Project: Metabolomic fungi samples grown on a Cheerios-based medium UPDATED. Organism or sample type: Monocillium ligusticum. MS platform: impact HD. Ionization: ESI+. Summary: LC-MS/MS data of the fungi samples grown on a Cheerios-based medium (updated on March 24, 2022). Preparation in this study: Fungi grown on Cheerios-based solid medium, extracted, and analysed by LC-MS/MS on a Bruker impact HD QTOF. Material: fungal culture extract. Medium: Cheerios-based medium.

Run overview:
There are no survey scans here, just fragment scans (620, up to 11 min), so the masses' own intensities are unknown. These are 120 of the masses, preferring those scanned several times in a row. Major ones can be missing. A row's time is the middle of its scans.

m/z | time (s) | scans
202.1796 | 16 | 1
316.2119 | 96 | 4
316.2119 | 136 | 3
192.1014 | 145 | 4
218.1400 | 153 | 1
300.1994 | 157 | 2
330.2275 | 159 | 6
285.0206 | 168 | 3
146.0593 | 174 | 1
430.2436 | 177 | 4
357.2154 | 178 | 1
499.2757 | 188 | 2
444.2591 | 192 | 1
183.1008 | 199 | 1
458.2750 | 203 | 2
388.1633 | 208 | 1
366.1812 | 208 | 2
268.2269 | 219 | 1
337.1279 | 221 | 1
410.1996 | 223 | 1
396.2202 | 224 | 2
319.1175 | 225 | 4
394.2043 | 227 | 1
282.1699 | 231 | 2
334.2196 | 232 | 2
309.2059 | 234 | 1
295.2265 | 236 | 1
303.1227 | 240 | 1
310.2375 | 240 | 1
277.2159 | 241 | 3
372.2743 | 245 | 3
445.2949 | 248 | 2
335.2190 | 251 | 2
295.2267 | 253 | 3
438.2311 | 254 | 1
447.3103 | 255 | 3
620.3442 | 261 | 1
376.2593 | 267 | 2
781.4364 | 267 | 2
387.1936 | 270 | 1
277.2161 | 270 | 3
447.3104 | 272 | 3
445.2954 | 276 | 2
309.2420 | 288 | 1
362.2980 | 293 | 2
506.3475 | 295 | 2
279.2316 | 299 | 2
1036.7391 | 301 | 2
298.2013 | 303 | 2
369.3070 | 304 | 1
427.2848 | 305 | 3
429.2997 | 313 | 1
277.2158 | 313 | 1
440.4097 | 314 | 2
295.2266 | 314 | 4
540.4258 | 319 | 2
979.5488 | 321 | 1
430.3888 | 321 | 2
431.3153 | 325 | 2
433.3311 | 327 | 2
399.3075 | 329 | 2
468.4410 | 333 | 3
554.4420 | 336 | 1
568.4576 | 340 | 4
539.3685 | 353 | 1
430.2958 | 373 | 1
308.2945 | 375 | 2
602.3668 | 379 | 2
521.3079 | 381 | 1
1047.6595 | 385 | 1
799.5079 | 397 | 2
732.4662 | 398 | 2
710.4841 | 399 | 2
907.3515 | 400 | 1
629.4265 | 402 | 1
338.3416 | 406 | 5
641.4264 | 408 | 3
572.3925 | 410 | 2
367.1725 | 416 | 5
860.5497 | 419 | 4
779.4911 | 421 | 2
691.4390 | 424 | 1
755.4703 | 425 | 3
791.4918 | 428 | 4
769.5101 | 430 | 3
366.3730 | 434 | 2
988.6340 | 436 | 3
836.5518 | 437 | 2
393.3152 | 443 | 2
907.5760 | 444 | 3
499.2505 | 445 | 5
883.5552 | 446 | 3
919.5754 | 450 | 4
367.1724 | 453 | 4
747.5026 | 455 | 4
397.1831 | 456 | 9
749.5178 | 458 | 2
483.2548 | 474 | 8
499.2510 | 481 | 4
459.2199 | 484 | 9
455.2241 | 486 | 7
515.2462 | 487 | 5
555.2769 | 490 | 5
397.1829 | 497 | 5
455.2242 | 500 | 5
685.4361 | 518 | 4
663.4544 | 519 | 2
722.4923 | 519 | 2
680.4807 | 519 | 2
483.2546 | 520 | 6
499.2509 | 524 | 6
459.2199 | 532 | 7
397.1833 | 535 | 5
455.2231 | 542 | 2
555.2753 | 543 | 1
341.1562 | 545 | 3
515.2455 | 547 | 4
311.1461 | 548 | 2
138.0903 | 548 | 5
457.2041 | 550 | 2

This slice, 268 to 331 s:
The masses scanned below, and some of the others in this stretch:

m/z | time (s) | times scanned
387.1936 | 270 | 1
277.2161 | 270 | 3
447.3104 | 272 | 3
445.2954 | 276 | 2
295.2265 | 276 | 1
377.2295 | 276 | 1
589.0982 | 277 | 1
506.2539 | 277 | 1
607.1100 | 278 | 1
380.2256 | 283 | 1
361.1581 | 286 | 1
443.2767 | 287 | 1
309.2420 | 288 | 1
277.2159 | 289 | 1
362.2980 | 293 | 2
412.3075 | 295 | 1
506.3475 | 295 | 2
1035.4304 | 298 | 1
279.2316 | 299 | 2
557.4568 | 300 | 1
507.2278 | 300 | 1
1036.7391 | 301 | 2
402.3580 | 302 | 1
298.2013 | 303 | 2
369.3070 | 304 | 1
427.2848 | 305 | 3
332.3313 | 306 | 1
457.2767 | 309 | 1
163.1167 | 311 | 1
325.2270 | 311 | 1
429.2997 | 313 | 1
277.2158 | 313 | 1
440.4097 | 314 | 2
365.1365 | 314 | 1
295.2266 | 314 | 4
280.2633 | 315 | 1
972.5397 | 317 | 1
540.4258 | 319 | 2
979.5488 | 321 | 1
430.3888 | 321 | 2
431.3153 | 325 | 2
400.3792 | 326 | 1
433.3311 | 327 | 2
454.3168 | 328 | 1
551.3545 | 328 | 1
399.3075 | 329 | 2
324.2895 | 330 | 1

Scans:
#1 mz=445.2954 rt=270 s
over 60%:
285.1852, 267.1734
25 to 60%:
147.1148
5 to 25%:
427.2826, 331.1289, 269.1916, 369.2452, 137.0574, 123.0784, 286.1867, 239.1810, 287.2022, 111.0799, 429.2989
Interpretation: Best ion formula, uncertain: C27H41O5+.

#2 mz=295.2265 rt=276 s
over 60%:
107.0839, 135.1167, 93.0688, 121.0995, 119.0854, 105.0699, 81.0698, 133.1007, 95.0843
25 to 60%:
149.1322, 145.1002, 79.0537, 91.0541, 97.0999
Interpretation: Composition C18H31O3+; not identified further. Estimated probability 1.00.
Fragment ions: 149.1322: C11H17+; 145.1002: C11H13+; 135.1167: C10H15+; 133.1007: C10H13+; 119.0854: C9H11+; 105.0699: C8H9+; 97.0999: C7H13+; 95.0843: C7H11+; 93.0688: C7H9+; 91.0541: C7H7+; 81.0698: C6H9+; 79.0537: C6H7+

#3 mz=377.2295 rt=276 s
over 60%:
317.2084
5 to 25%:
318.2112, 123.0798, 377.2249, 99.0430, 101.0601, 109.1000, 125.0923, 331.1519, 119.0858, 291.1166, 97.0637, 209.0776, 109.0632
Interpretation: C20H34NaO5+; most likely C20H34O5 as [M+Na]+. No structure assigned. Estimated probability 0.75.
Chance of each structure for C20H34O5 [M+Na]+: 1-O-acetyl hygrophorone E12, CCCCCCCCCCCCC(=O)C1(O)C(O)C=CC1OC(C)=O (26%); other (74%)
Fragment ions: 377.2249: C20H34NaO5+ precursor; 209.0776: C9H14NaO4+; 125.0923: C6H14NaO+; 119.0858: C9H11+; 109.1000: C8H13+; 101.0601: C5H9O2+; 99.0430: C5H7O2+; 97.0637: C6H9O+

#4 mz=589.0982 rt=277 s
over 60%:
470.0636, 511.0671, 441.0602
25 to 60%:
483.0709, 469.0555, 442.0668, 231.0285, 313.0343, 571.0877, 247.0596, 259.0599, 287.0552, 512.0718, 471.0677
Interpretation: Composition C30H21O13+; not identified further. Estimated probability 0.99.
Fragment ions: 483.0709: C27H15O9+; 442.0668: C25H14O8+•; 441.0602: C25H13O8+; 313.0343: C16H9O7+; 287.0552: C15H11O6+; 259.0599: C14H11O5+; 247.0596: C13H11O5+; 231.0285: C12H7O5+

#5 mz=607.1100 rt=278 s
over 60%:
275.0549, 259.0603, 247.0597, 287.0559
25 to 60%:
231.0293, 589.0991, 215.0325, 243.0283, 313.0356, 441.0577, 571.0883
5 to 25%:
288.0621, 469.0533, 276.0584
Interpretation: Tentative: Xanthoepocin 130120 (C30H22O14, [M+H]+), COC12OC1(C13OC1(OC)C(=O)c1cc4cc(C)oc(=O)c4c(O)c1C3O)C(O)c1c(cc3cc(C)oc(=O)c3c1O)C2=O, or a close isomer.
Fragment ions: 441.0577: C25H13O8+; 275.0549: C14H11O6+; 259.0603: C14H11O5+; 247.0597: C13H11O5+; 243.0283: C13H7O5+; 215.0325: C12H7O4+

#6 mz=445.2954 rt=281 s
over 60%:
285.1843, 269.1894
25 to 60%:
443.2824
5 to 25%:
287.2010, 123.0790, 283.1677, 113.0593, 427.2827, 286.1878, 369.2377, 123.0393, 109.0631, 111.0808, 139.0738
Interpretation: Best ion formula, uncertain: C27H41O5+. Estimated probability 0.83.
Fragment ions: 427.2827: C27H39O4+ loss of H2O; 285.1843: C19H25O2+; 283.1677: C19H23O2+; 269.1894: C19H25O+; 139.0738: C8H11O2+; 113.0593: C6H9O2+; 111.0808: C7H11O+

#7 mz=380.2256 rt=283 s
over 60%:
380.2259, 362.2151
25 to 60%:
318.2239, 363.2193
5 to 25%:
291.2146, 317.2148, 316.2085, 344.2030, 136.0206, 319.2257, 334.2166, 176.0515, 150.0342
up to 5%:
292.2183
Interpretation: Best ion formula, uncertain: C21H34NO3S+. Estimated probability 0.71.
Fragment ions: 380.2259: C21H34NO3S+ precursor; 362.2151: C21H32NO2S+ loss of H2O; 344.2030: C21H30NOS+ loss of 2 H2O; 334.2166: C20H32NOS+ loss of CH2O2; 318.2239: C20H32NS+ loss of CH2O3; 317.2148: C20H31NS+•; 316.2085: C20H30NS+ loss of CH2O2 + H2O; 176.0515: C10H10NS+; 136.0206: C7H6NS+

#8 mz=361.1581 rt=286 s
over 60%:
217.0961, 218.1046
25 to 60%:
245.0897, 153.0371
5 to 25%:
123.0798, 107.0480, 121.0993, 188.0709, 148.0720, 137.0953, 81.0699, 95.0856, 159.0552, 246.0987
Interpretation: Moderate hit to Fusaperazine E, N1(C)C(=O)C(SC)N(C)C(=O)C1=Cc1ccc(OCC=C(C)C)cc1; C19H24N2O3S as [M+H]+. The formula is firmer than the structure.
Fragment ions: 245.0897: C13H13N2O3+; 218.1046: C12H14N2O2+•; 217.0961: C12H13N2O2+; 159.0552: C9H7N2O+; 153.0371: C8H9OS+; 107.0480: C7H7O+

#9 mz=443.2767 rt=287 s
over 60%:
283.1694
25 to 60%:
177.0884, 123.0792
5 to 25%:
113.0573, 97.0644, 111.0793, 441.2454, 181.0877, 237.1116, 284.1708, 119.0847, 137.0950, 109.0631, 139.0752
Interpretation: Best ion formula, uncertain: C27H39O5+. A better scan would help confirm this. Estimated probability 0.67.
Fragment ions: 283.1694: C19H23O2+; 237.1116: C13H17O4+; 139.0752: C8H11O2+; 137.0950: C9H13O+; 119.0847: C9H11+; 111.0793: C7H11O+; 97.0644: C6H9O+

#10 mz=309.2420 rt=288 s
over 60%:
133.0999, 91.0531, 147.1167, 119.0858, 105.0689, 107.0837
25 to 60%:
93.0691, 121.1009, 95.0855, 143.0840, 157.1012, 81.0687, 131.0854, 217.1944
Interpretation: Tentatively the lipid FA 18:3;O methyl ester (C19H32O3, [M+H]+). Estimated probability 0.53.
Fragment ions: 217.1944: C16H25+ loss of C3H8O3; 157.1012: C12H13+; 147.1167: C11H15+; 143.0840: C11H11+; 133.0999: C10H13+; 131.0854: C10H11+; 121.1009: C9H13+; 119.0858: C9H11+; 105.0689: C8H9+; 95.0855: C7H11+; 93.0691: C7H9+; 91.0531: C7H7+; 81.0687: C6H9+

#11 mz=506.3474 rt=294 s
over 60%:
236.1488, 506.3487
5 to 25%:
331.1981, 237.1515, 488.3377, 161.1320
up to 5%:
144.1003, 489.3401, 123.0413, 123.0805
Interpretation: lyso-DGTS or lyso-DGTA betaine lipid; LDGTS 19:5; C29H47NO6; [M+H]+. The chain is known only by its carbons and double bonds.
Fragment ions: 506.3487: C29H48NO6+ precursor; 236.1488: C10H22NO5+; 161.1320: C12H17+; 144.1003: C7H14NO2+

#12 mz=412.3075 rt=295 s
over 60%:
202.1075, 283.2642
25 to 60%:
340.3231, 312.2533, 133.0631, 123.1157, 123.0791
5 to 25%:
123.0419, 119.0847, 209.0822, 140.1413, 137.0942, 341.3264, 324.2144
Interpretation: Neutral losses: C5H7NO3 to 283.2642. Fragments with one fitting formula: 123.1157 C9H15+, 119.0847 C9H11+.

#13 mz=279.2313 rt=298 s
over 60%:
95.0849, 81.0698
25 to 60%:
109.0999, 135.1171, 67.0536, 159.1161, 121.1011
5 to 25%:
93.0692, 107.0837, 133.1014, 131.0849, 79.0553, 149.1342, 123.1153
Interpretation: Probably FA 18:3, C18H30O2, as [M+H]+. Estimated probability 0.81.
Fragment ions: 135.1171: C10H15+; 133.1014: C10H13+; 131.0849: C10H11+; 123.1153: C9H15+; 121.1011: C9H13+; 109.0999: C8H13+; 95.0849: C7H11+; 93.0692: C7H9+; 81.0698: C6H9+; 67.0536: C5H7+

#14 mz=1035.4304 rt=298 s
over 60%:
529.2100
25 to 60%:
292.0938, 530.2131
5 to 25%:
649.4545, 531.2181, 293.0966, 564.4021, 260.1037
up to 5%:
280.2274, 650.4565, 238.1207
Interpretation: Composition C64H60N4NaO8+; not identified further. Some main peaks are unassigned, so the spectrum may be mixed.

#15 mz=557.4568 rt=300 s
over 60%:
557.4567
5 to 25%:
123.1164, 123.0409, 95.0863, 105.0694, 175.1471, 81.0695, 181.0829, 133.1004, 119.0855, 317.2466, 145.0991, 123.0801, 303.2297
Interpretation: Elutes with scan 13, and the two masses fit one molecule, C18H30O2, as [M+H]+ there and [2M+H]+ here. The ion is then C36H61O4+.
Fragment ions: 557.4567: C36H61O4+ precursor; 317.2466: C21H33O2+; 303.2297: C20H31O2+; 175.1471: C13H19+; 133.1004: C10H13+; 123.1164: C9H15+; 119.0855: C9H11+; 105.0694: C8H9+; 81.0695: C6H9+

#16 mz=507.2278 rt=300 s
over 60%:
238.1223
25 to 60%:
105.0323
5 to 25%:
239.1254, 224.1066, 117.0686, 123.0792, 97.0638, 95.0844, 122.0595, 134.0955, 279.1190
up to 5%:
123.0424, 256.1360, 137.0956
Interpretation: Tentative: Asperphenamate (C32H30N2O4, [M+H]+), O=C(NC(COC(=O)C(Cc1ccccc1)NC(=O)c1ccccc1)Cc1ccccc1)c1ccccc1, or a close isomer.
Fragment ions: 238.1223: C16H16NO+; 224.1066: C15H14NO+; 134.0955: C9H12N+; 122.0595: C7H8NO+; 117.0686: C9H9+; 105.0323: C7H5O+

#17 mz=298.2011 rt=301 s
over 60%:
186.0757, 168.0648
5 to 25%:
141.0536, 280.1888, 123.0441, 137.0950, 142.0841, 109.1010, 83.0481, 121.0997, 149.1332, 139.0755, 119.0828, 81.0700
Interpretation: C16H28NO4+; most likely C16H27NO4 as [M+H]+. No structure assigned. Estimated probability 0.93.
Fragment ions: 280.1888: C16H26NO3+ loss of H2O; 186.0757: C8H12NO4+; 168.0648: C8H10NO3+; 141.0536: C7H9O3+; 139.0755: C8H11O2+; 137.0950: C9H13O+; 121.0997: C9H13+; 109.1010: C8H13+; 83.0481: C5H7O+; 81.0700: C6H9+

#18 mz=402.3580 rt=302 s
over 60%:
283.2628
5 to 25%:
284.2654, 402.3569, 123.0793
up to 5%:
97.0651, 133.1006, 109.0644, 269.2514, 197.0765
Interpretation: Best ion formula, uncertain: C23H48NO4+. Estimated probability 0.55.
Fragment ions: 402.3569: C23H48NO4+ precursor; 283.2628: C18H35O2+; 97.0651: C6H9O+

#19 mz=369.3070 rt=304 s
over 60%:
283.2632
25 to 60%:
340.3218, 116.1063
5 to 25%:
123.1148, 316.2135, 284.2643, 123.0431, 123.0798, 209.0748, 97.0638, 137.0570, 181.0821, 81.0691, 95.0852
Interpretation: Fragments with one fitting formula: 95.0852 C7H11+, 81.0691 C6H9+.

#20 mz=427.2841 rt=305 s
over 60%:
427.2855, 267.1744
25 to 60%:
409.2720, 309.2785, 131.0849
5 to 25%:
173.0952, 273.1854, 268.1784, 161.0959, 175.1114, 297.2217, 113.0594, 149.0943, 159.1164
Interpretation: Neutral losses: H2O to 409.2720. Fragments with one fitting formula: 159.1164 C12H15+, 131.0849 C10H11+, 113.0594 C6H9O2+. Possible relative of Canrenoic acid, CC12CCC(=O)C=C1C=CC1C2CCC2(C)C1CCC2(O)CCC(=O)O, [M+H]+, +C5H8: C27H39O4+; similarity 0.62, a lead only.

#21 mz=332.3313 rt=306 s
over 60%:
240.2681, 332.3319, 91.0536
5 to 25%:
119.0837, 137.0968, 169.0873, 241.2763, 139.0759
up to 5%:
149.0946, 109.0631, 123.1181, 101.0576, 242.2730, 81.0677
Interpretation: Formula candidates: C23H42N+, score 0.80. Under C23H42N+: peaks explained: 240.2681 C16H34N+, 91.0536 C7H7+.

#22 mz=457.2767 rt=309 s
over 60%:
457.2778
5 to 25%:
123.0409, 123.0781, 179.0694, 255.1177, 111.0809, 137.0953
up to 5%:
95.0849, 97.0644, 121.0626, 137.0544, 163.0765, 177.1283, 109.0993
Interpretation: Fragments with one fitting formula: 97.0644 C6H9O+, 95.0849 C7H11+.

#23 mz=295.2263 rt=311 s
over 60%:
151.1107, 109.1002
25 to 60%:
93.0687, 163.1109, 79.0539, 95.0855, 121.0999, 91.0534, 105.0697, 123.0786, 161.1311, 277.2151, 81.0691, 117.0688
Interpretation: C18H31O3+; most likely C18H30O3 as [M+H]+. No structure assigned. Estimated probability 0.82.
Fragment ions: 277.2151: C18H29O2+ loss of H2O; 163.1109: C11H15O+; 161.1311: C12H17+; 151.1107: C10H15O+; 121.0999: C9H13+; 117.0688: C9H9+; 109.1002: C8H13+; 105.0697: C8H9+; 95.0855: C7H11+; 93.0687: C7H9+; 91.0534: C7H7+; 81.0691: C6H9+; 79.0539: C6H7+

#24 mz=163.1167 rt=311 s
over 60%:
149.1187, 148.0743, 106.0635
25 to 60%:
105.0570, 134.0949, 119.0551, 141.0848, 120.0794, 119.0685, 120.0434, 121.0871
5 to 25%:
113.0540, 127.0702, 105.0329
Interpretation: No annotation.

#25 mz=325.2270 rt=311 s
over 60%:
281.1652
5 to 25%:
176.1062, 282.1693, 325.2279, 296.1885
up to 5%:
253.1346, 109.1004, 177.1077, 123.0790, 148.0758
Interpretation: Best ion formula, uncertain: C21H29N2O+. A better scan would help confirm this.

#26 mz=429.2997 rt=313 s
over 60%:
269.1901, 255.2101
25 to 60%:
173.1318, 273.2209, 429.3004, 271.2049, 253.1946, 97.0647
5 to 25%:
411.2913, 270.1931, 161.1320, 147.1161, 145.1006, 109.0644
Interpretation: Composition C27H41O4+; not identified further. Estimated probability 0.99.
Fragment ions: 429.3004: C27H41O4+ precursor; 273.2209: C19H29O+; 271.2049: C19H27O+; 269.1901: C19H25O+; 255.2101: C19H27+; 253.1946: C19H25+; 173.1318: C13H17+; 161.1320: C12H17+; 147.1161: C11H15+; 145.1006: C11H13+; 109.0644: C7H9O+; 97.0647: C6H9O+

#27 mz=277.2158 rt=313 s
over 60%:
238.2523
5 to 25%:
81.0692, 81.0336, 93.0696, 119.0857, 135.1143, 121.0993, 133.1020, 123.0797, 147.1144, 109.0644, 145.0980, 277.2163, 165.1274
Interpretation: C18H29O2+; most likely C18H28O2 as [M+H]+. No structure assigned. Some main peaks are unassigned, so the spectrum may be mixed.

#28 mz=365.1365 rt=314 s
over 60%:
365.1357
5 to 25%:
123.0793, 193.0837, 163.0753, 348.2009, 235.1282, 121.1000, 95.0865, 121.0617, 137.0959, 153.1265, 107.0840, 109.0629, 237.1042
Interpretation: Best ion formula, uncertain: C20H22NaO5+.

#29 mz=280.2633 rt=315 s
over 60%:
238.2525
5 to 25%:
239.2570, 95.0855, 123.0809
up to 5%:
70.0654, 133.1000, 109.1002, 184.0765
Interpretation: Composition C18H34NO+; not identified further. Estimated probability 0.97.
Fragment ions: 238.2525: C16H32N+ loss of C2H2O; 133.1000: C10H13+; 95.0855: C7H11+; 70.0654: C4H8N+

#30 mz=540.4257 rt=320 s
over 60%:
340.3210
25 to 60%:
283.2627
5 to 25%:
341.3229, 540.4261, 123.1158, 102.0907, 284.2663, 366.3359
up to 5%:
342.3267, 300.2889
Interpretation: C31H58NO6+; most likely C31H57NO6 as [M+H]+. No structure assigned. Estimated probability 0.81.
Chance of each structure for C31H57NO6 [M+H]+: CCCCCCCCCCCCCCCC(=O)OCCN1C(C)(C)CC(OC(=O)CCC(=O)O)CC1(C)C (in silico) (23%); other (77%)
Fragment ions: 540.4261: C31H58NO6+ precursor; 366.3359: C23H44NO2+; 340.3210: C21H42NO2+; 283.2627: C18H35O2+; 123.1158: C9H15+; 102.0907: C5H12NO+

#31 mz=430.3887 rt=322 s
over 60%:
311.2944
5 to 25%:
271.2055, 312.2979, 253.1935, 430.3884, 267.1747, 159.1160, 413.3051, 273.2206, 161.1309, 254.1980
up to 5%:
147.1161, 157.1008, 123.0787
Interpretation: Best ion formula, uncertain: C25H52NO4+. Estimated probability 0.77.
Fragment ions: 430.3884: C25H52NO4+ precursor; 311.2944: C20H39O2+; 161.1309: C12H17+; 159.1160: C12H15+; 157.1008: C12H13+; 147.1161: C11H15+

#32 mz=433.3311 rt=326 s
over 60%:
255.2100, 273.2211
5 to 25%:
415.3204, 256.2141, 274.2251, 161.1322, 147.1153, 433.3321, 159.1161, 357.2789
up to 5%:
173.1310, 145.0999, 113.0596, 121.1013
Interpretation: Composition C27H45O4+; not identified further. Estimated probability 1.00.
Fragment ions: 433.3321: C27H45O4+ precursor; 415.3204: C27H43O3+ loss of H2O; 357.2789: C24H37O2+ loss of C3H8O2; 273.2211: C19H29O+; 255.2100: C19H27+; 173.1310: C13H17+; 161.1322: C12H17+; 159.1161: C12H15+; 147.1153: C11H15+; 145.0999: C11H13+; 113.0596: C6H9O2+

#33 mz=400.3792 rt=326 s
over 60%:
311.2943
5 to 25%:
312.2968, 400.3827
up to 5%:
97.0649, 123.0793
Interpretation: Formula candidates: C24H50NO3+, score 0.72. Top candidate: [M+H]+ of C24H49NO3.

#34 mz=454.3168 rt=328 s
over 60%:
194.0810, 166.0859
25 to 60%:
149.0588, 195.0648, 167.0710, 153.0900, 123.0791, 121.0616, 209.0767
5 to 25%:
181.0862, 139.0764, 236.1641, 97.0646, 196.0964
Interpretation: Best ion formula, uncertain: C26H40N5O2+. Estimated probability 0.66.
Fragment ions: 236.1641: C14H22NO2+; 195.0648: C11H7N4+; 166.0859: C9H12NO2+; 153.0900: C9H13O2+; 149.0588: C9H9O2+; 97.0646: C6H9O+

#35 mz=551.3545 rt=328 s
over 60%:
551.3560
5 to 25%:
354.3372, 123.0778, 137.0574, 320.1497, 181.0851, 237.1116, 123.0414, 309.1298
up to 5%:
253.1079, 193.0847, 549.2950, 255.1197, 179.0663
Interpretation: Unassigned.

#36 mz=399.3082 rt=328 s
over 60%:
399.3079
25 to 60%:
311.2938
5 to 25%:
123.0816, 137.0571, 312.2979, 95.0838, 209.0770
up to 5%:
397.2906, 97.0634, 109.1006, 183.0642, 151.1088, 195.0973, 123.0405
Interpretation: Fragments with one fitting formula: 109.1006 C8H13+.

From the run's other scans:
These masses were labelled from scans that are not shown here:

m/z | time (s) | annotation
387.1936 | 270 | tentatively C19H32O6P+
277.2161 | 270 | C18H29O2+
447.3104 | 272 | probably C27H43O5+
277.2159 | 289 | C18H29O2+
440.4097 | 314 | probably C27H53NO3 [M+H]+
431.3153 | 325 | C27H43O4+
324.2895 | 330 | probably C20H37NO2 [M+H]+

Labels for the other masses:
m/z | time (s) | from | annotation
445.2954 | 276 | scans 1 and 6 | tentatively C27H41O5+
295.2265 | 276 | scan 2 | C18H31O3+
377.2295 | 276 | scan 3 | probably C20H34O5 [M+Na]+
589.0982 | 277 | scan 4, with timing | probably [M+H-H2O]+ of the molecule that gives 607.1100 (tentatively Xanthoepocin 130120 or an isomer)
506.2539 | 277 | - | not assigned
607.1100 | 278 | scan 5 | tentatively Xanthoepocin 130120 or an isomer, C30H22O14 [M+H]+
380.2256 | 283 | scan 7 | tentatively C21H34NO3S+
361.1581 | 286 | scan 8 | tentatively Fusaperazine E or an isomer, C19H24N2O3S [M+H]+
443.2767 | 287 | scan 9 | tentatively C27H39O5+
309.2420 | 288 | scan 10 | tentatively FA 18:3;O methyl ester, C19H32O3 [M+H]+
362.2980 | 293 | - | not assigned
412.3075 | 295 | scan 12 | not assigned
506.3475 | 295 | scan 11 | LDGTS 19:5, C29H47NO6 [M+H]+
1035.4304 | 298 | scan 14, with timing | probably [2M+Na]+ of the molecule that gives 507.2278 (tentatively Asperphenamate or an isomer)
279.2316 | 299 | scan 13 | likely FA 18:3, C18H30O2 [M+H]+
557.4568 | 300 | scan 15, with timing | probably [2M+H]+ of the molecule that gives 279.2316 (likely FA 18:3)
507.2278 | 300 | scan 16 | tentatively Asperphenamate or an isomer, C32H30N2O4 [M+H]+
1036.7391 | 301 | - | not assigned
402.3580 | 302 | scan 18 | tentatively C23H48NO4+
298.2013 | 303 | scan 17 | probably C16H27NO4 [M+H]+
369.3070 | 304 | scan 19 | not assigned
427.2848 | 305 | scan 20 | not assigned
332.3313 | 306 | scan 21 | not assigned
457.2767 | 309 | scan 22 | not assigned
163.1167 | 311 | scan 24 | not assigned
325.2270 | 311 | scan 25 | tentatively C21H29N2O+
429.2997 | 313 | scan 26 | C27H41O4+
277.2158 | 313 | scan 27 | probably C18H28O2 [M+H]+ (the spectrum may be mixed)
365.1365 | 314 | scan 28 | tentatively C20H22NaO5+
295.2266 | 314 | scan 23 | probably C18H30O3 [M+H]+
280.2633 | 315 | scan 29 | C18H34NO+
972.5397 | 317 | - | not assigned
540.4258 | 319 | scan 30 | probably C31H57NO6 [M+H]+
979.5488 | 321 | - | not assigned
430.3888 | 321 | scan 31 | tentatively C25H52NO4+
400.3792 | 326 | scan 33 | not assigned
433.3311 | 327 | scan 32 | C27H45O4+
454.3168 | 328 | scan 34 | tentatively C26H40N5O2+
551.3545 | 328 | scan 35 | not assigned
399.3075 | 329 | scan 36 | not assigned

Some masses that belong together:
- At 278 s, 2 masses probably come from one molecule, tentatively Xanthoepocin 130120 or an isomer (C30H22O14): 607.1100 [M+H]+ and 589.0982 [M+H-H2O]+.
- At 299 s, 2 masses probably come from one molecule, likely FA 18:3 (C18H30O2): 279.2316 [M+H]+ and 557.4568 [2M+H]+.
- At 300 s, 2 masses probably come from one molecule, tentatively Asperphenamate or an isomer (C32H30N2O4): 507.2278 [M+H]+ and 1035.4304 [2M+Na]+.